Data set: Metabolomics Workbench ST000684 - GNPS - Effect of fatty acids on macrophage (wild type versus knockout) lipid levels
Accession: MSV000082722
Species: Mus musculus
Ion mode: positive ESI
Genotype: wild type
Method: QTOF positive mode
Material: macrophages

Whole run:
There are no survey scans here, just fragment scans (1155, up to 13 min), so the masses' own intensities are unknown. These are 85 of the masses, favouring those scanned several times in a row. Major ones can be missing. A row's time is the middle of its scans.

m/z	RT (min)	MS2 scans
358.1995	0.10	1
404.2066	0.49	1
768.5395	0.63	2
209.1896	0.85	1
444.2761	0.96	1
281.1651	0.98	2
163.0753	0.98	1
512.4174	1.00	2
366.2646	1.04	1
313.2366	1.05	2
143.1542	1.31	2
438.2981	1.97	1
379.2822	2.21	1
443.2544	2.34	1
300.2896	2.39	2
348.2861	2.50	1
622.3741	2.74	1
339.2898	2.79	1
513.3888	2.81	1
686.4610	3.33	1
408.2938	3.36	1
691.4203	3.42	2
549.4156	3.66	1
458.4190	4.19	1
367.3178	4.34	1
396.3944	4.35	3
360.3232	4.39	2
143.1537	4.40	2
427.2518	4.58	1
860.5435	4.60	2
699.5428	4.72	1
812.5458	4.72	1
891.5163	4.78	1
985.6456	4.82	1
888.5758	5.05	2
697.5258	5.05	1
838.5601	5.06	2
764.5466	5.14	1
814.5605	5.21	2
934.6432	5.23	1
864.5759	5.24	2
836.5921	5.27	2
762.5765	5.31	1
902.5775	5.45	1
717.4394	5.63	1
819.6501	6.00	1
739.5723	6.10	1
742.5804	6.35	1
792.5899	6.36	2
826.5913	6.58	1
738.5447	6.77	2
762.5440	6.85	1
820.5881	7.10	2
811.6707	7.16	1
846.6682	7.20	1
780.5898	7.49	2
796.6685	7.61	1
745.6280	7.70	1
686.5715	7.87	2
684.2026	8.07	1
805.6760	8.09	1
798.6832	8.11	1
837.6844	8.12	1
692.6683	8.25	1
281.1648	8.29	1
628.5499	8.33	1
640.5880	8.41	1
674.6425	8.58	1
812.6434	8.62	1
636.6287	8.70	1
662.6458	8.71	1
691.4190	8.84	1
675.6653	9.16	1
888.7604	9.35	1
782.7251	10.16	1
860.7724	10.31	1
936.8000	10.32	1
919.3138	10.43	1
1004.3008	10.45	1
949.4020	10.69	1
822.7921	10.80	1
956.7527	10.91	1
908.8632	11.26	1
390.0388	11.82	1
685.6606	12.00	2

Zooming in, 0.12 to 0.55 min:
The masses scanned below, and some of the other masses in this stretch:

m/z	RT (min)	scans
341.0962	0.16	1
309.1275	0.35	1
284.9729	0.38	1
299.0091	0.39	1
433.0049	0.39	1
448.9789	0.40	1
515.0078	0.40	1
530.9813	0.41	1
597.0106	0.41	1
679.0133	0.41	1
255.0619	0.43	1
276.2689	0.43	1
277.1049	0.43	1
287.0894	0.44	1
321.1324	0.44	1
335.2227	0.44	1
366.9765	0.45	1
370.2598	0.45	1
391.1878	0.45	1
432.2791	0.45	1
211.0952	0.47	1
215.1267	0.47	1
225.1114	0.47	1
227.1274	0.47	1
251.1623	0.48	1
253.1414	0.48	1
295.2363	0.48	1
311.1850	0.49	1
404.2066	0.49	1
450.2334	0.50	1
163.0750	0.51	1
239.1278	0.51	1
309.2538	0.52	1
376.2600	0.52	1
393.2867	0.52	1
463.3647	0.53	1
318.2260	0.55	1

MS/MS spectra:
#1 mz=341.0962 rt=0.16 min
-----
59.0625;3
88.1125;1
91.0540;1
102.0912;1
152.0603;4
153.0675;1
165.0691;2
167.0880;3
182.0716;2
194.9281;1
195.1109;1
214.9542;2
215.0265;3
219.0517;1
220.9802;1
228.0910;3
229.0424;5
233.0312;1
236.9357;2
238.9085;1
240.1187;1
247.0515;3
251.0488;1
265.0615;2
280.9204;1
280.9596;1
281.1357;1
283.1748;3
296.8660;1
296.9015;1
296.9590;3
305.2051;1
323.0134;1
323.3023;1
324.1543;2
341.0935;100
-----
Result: Tentative composition C19H18O4P+. A better scan would help confirm this.

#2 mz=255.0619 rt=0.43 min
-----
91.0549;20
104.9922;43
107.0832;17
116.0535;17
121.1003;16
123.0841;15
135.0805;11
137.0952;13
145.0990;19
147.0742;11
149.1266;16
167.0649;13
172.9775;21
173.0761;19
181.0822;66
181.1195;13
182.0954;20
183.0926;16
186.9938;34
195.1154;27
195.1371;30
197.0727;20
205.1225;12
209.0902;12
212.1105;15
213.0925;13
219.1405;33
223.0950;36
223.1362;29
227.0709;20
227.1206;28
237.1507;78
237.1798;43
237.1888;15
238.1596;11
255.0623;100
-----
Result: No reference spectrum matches. Formula: undetermined. By mass alone: 135.0805 C9H11O+, 91.0549 C7H7+. Possible markers: 91.0549 (benzyl or tropylium).

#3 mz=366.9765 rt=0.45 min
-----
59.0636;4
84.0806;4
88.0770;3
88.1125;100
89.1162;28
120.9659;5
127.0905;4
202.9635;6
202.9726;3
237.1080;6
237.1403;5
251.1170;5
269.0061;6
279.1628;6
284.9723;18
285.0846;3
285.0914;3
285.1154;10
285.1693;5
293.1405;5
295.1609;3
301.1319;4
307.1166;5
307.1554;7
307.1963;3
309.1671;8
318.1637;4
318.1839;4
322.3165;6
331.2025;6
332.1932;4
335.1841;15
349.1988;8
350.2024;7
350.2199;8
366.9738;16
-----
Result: Likely inorganic or metal-containing ion. A better scan would help confirm this.

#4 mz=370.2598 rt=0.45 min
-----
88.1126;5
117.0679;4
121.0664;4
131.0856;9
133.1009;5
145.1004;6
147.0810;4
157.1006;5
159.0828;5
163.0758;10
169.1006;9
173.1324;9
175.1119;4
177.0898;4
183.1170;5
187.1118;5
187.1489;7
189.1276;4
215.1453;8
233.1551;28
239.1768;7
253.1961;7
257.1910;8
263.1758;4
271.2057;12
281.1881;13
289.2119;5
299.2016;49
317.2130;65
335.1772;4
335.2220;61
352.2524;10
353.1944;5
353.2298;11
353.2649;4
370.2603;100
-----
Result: Ion C20H36NO5+, likely [M+NH4]+ of C20H32O5; structure open.
Peak formulas, by exact mass:
- m/z 131.0856 C10H11+
- m/z 133.1009 C10H13+
- m/z 145.1004 C11H13+
- m/z 147.0810 C10H11O+
- m/z 157.1006 C12H13+
- m/z 163.0758 C10H11O2+
- m/z 169.1006 C13H13+
- m/z 173.1324 C13H17+
- m/z 175.1119 C12H15O+
- m/z 183.1170 C14H15+
- m/z 187.1118 C13H15O+
- m/z 187.1489 C14H19+
- m/z 189.1276 C13H17O+
- m/z 253.1961 C19H25+
- m/z 257.1910 C18H25O+
- m/z 271.2057 C19H27O+
- m/z 299.2016 C20H27O2+
- m/z 335.2220 C20H31O4+
- m/z 370.2603 C20H36NO5+ precursor

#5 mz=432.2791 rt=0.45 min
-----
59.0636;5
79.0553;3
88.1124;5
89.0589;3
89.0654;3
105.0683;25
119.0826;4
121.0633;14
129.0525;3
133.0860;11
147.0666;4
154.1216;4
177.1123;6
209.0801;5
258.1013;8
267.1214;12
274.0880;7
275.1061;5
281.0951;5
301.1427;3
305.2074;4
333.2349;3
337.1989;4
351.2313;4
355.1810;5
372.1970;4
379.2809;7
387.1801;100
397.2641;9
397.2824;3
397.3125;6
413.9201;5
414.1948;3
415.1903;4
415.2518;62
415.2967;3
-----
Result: Tentative composition C18H42NO10+. A better scan would help confirm this.

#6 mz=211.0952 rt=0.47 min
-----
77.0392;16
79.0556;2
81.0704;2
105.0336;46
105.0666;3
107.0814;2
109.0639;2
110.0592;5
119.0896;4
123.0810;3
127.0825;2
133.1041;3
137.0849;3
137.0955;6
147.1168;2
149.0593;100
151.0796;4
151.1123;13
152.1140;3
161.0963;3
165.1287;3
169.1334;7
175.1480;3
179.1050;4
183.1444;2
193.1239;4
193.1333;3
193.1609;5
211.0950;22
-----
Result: Tentative composition C9H16NaO4+. The call may need more than this one scan.

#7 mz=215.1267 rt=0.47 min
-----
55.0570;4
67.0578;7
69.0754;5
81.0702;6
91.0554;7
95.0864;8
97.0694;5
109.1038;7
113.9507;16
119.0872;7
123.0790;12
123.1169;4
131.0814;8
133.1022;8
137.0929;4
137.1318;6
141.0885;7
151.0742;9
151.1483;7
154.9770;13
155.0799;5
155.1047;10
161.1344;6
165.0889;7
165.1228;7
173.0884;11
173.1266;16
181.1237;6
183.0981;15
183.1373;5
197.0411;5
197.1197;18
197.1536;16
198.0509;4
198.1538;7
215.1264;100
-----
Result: Tentative composition C11H19O4+. A better scan would help confirm this.

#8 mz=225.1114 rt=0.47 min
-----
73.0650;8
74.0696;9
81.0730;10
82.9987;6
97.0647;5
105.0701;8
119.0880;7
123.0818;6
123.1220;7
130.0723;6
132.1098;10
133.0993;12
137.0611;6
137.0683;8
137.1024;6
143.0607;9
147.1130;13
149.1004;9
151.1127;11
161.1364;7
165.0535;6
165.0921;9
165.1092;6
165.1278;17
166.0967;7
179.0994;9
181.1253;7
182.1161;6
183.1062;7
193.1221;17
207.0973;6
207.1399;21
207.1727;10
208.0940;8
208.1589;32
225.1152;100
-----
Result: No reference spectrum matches. Formula: undetermined. By mass alone: 166.0967 C8H12N3O+, 165.1278 C11H17O+, 143.0607 C9H7N2+, 105.0701 C8H9+, 97.0647 C6H9O+, 73.0650 C4H9O+.

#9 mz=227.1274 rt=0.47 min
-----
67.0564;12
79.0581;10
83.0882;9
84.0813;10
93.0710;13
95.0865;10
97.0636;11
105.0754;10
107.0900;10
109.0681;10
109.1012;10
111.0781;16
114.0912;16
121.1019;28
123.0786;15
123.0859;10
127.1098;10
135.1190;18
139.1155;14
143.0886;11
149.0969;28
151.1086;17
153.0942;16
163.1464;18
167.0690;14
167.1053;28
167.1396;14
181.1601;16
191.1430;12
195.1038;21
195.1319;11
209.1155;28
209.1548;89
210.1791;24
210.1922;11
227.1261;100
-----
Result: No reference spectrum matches. Formula: undetermined. Precursor loses H2O to 209.1155, C2H4O2 to 167.1053. By mass alone: 121.1019 C9H13+, 109.1012 C8H13+, 84.0813 C5H10N+.

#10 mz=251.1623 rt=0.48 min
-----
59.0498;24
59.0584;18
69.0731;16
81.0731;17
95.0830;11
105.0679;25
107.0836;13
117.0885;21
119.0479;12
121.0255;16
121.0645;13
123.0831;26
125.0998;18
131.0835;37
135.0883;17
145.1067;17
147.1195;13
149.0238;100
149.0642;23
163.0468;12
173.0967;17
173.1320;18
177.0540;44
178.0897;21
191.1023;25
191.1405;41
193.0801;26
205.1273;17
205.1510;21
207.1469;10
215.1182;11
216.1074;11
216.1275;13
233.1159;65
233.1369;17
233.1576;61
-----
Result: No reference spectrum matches. Formula: undetermined. Precursor loses C2H4O2 to 191.1405. By mass alone: 173.1320 C13H17+, 59.0498 C3H7O+.

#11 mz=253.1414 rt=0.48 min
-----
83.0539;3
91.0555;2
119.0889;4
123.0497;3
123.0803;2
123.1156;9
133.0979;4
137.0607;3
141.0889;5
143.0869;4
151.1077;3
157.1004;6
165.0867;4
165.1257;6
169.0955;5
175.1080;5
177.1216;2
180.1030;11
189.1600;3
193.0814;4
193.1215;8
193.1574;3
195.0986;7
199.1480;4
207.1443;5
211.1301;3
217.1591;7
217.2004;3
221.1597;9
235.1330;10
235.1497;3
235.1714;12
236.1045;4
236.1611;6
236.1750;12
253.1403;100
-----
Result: Tentative composition C12H22NaO4+.

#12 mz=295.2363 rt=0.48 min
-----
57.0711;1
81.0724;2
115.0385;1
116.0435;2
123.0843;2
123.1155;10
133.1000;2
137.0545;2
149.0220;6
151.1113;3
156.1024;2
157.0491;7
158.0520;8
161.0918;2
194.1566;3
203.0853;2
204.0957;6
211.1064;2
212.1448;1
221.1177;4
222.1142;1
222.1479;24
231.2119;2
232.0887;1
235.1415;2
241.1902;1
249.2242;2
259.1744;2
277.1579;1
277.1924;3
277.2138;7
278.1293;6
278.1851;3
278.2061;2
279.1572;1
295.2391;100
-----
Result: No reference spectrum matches. Formula: undetermined.

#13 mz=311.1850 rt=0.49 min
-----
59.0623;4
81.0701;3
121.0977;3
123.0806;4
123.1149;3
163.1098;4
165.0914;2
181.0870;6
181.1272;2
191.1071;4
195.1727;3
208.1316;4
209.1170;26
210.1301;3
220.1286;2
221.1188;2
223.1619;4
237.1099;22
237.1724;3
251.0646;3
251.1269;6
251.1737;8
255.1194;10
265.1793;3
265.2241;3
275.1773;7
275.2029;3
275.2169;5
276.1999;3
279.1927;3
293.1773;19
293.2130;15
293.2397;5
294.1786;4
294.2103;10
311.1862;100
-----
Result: Tentative composition C17H27O5+.

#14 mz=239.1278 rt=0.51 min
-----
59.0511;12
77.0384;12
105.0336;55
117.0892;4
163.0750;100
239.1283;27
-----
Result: Ion C13H19O4+, likely [M+H]+ of C13H18O4; structure open. Likely class: Benzene and substituted derivatives.
Peak formulas, by exact mass:
- m/z 77.0384 C6H5+
- m/z 105.0336 C7H5O+
- m/z 163.0750 C10H11O2+
- m/z 239.1283 C13H19O4+ precursor

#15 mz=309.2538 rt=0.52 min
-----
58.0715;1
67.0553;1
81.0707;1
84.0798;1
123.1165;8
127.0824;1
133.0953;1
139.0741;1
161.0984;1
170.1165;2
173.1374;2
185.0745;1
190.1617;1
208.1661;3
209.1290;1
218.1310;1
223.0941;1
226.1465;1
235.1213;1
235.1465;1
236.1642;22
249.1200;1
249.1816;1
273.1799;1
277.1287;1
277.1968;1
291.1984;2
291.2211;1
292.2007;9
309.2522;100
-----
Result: Ion C18H33N2O2+, likely [M+H]+ of C18H32N2O2; structure open. A better scan would help confirm this.
Peak formulas, by exact mass:
- m/z 81.0707 C6H9+
- m/z 84.0798 C5H10N+
- m/z 123.1165 C9H15+
- m/z 170.1165 C9H16NO2+
- m/z 209.1290 C11H17N2O2+
- m/z 236.1642 C14H22NO2+
- m/z 309.2522 C18H33N2O2+ precursor

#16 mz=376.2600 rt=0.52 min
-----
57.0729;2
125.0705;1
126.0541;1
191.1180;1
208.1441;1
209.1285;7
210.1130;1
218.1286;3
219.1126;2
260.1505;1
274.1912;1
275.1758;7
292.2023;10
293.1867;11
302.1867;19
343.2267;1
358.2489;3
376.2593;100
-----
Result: Ion formula C21H34N3O3+; adduct and structure open. Likely class: Benzene and substituted derivatives.
Peak formulas, by exact mass:
- m/z 125.0705 C6H9N2O+
- m/z 126.0541 C6H8NO2+
- m/z 191.1180 C11H15N2O+
- m/z 208.1441 C11H18N3O+
- m/z 209.1285 C11H17N2O2+
- m/z 210.1130 C11H16NO3+
- m/z 218.1286 C12H16N3O+
- m/z 219.1126 C12H15N2O2+
- m/z 275.1758 C16H23N2O2+
- m/z 292.2023 C16H26N3O2+
- m/z 293.1867 C16H25N2O3+
- m/z 302.1867 C17H24N3O2+
- m/z 358.2489 C21H32N3O2+
- m/z 376.2593 C21H34N3O3+ precursor

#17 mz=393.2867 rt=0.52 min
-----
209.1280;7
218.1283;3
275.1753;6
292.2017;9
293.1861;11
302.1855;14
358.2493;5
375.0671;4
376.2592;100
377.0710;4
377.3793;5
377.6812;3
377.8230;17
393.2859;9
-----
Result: Ion formula C21H37N4O3+; adduct and structure open. Likely class: Benzene and substituted derivatives.
Peak formulas, by exact mass:
- m/z 209.1280 C11H17N2O2+
- m/z 275.1753 C16H23N2O2+
- m/z 292.2017 C16H26N3O2+
- m/z 293.1861 C16H25N2O3+
- m/z 358.2493 C21H32N3O2+
- m/z 376.2592 C21H34N3O3+
- m/z 393.2859 C21H37N4O3+ precursor

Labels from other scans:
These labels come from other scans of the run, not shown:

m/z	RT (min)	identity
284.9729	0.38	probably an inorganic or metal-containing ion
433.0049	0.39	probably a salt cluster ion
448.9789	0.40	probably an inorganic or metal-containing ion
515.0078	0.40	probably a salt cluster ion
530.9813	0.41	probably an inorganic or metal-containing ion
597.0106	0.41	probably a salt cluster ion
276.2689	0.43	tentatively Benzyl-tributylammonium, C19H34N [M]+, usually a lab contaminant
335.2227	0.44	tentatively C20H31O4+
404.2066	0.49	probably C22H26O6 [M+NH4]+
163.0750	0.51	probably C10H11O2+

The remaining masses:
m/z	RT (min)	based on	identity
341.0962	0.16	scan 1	tentatively C19H18O4P+
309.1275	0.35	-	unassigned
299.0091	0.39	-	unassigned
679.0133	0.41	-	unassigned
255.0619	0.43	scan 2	unassigned
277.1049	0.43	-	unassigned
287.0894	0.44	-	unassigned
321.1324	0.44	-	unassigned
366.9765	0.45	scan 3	probably an inorganic or metal-containing ion
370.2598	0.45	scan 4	probably C20H32O5 [M+NH4]+
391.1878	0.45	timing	probably [M+K]+ of the molecule that gives 370.2598 (C20H32O5)
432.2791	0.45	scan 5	tentatively C18H42NO10+
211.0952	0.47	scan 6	tentatively C9H16NaO4+
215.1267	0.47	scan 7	tentatively C11H19O4+
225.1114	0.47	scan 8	unassigned
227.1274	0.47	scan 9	unassigned
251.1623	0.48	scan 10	unassigned
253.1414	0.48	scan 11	tentatively C12H22NaO4+
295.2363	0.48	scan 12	unassigned
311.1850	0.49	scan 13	tentatively C17H27O5+
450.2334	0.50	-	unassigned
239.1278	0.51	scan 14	probably C13H18O4 [M+H]+
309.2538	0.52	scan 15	probably C18H32N2O2 [M+H]+
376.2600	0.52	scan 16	C21H34N3O3+
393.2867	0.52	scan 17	C21H37N4O3+
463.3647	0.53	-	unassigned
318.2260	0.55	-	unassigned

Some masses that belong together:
- At 0.45 min, 2 masses probably come from one molecule, C20H32O5: 370.2598 [M+NH4]+ and 391.1878 [M+K]+.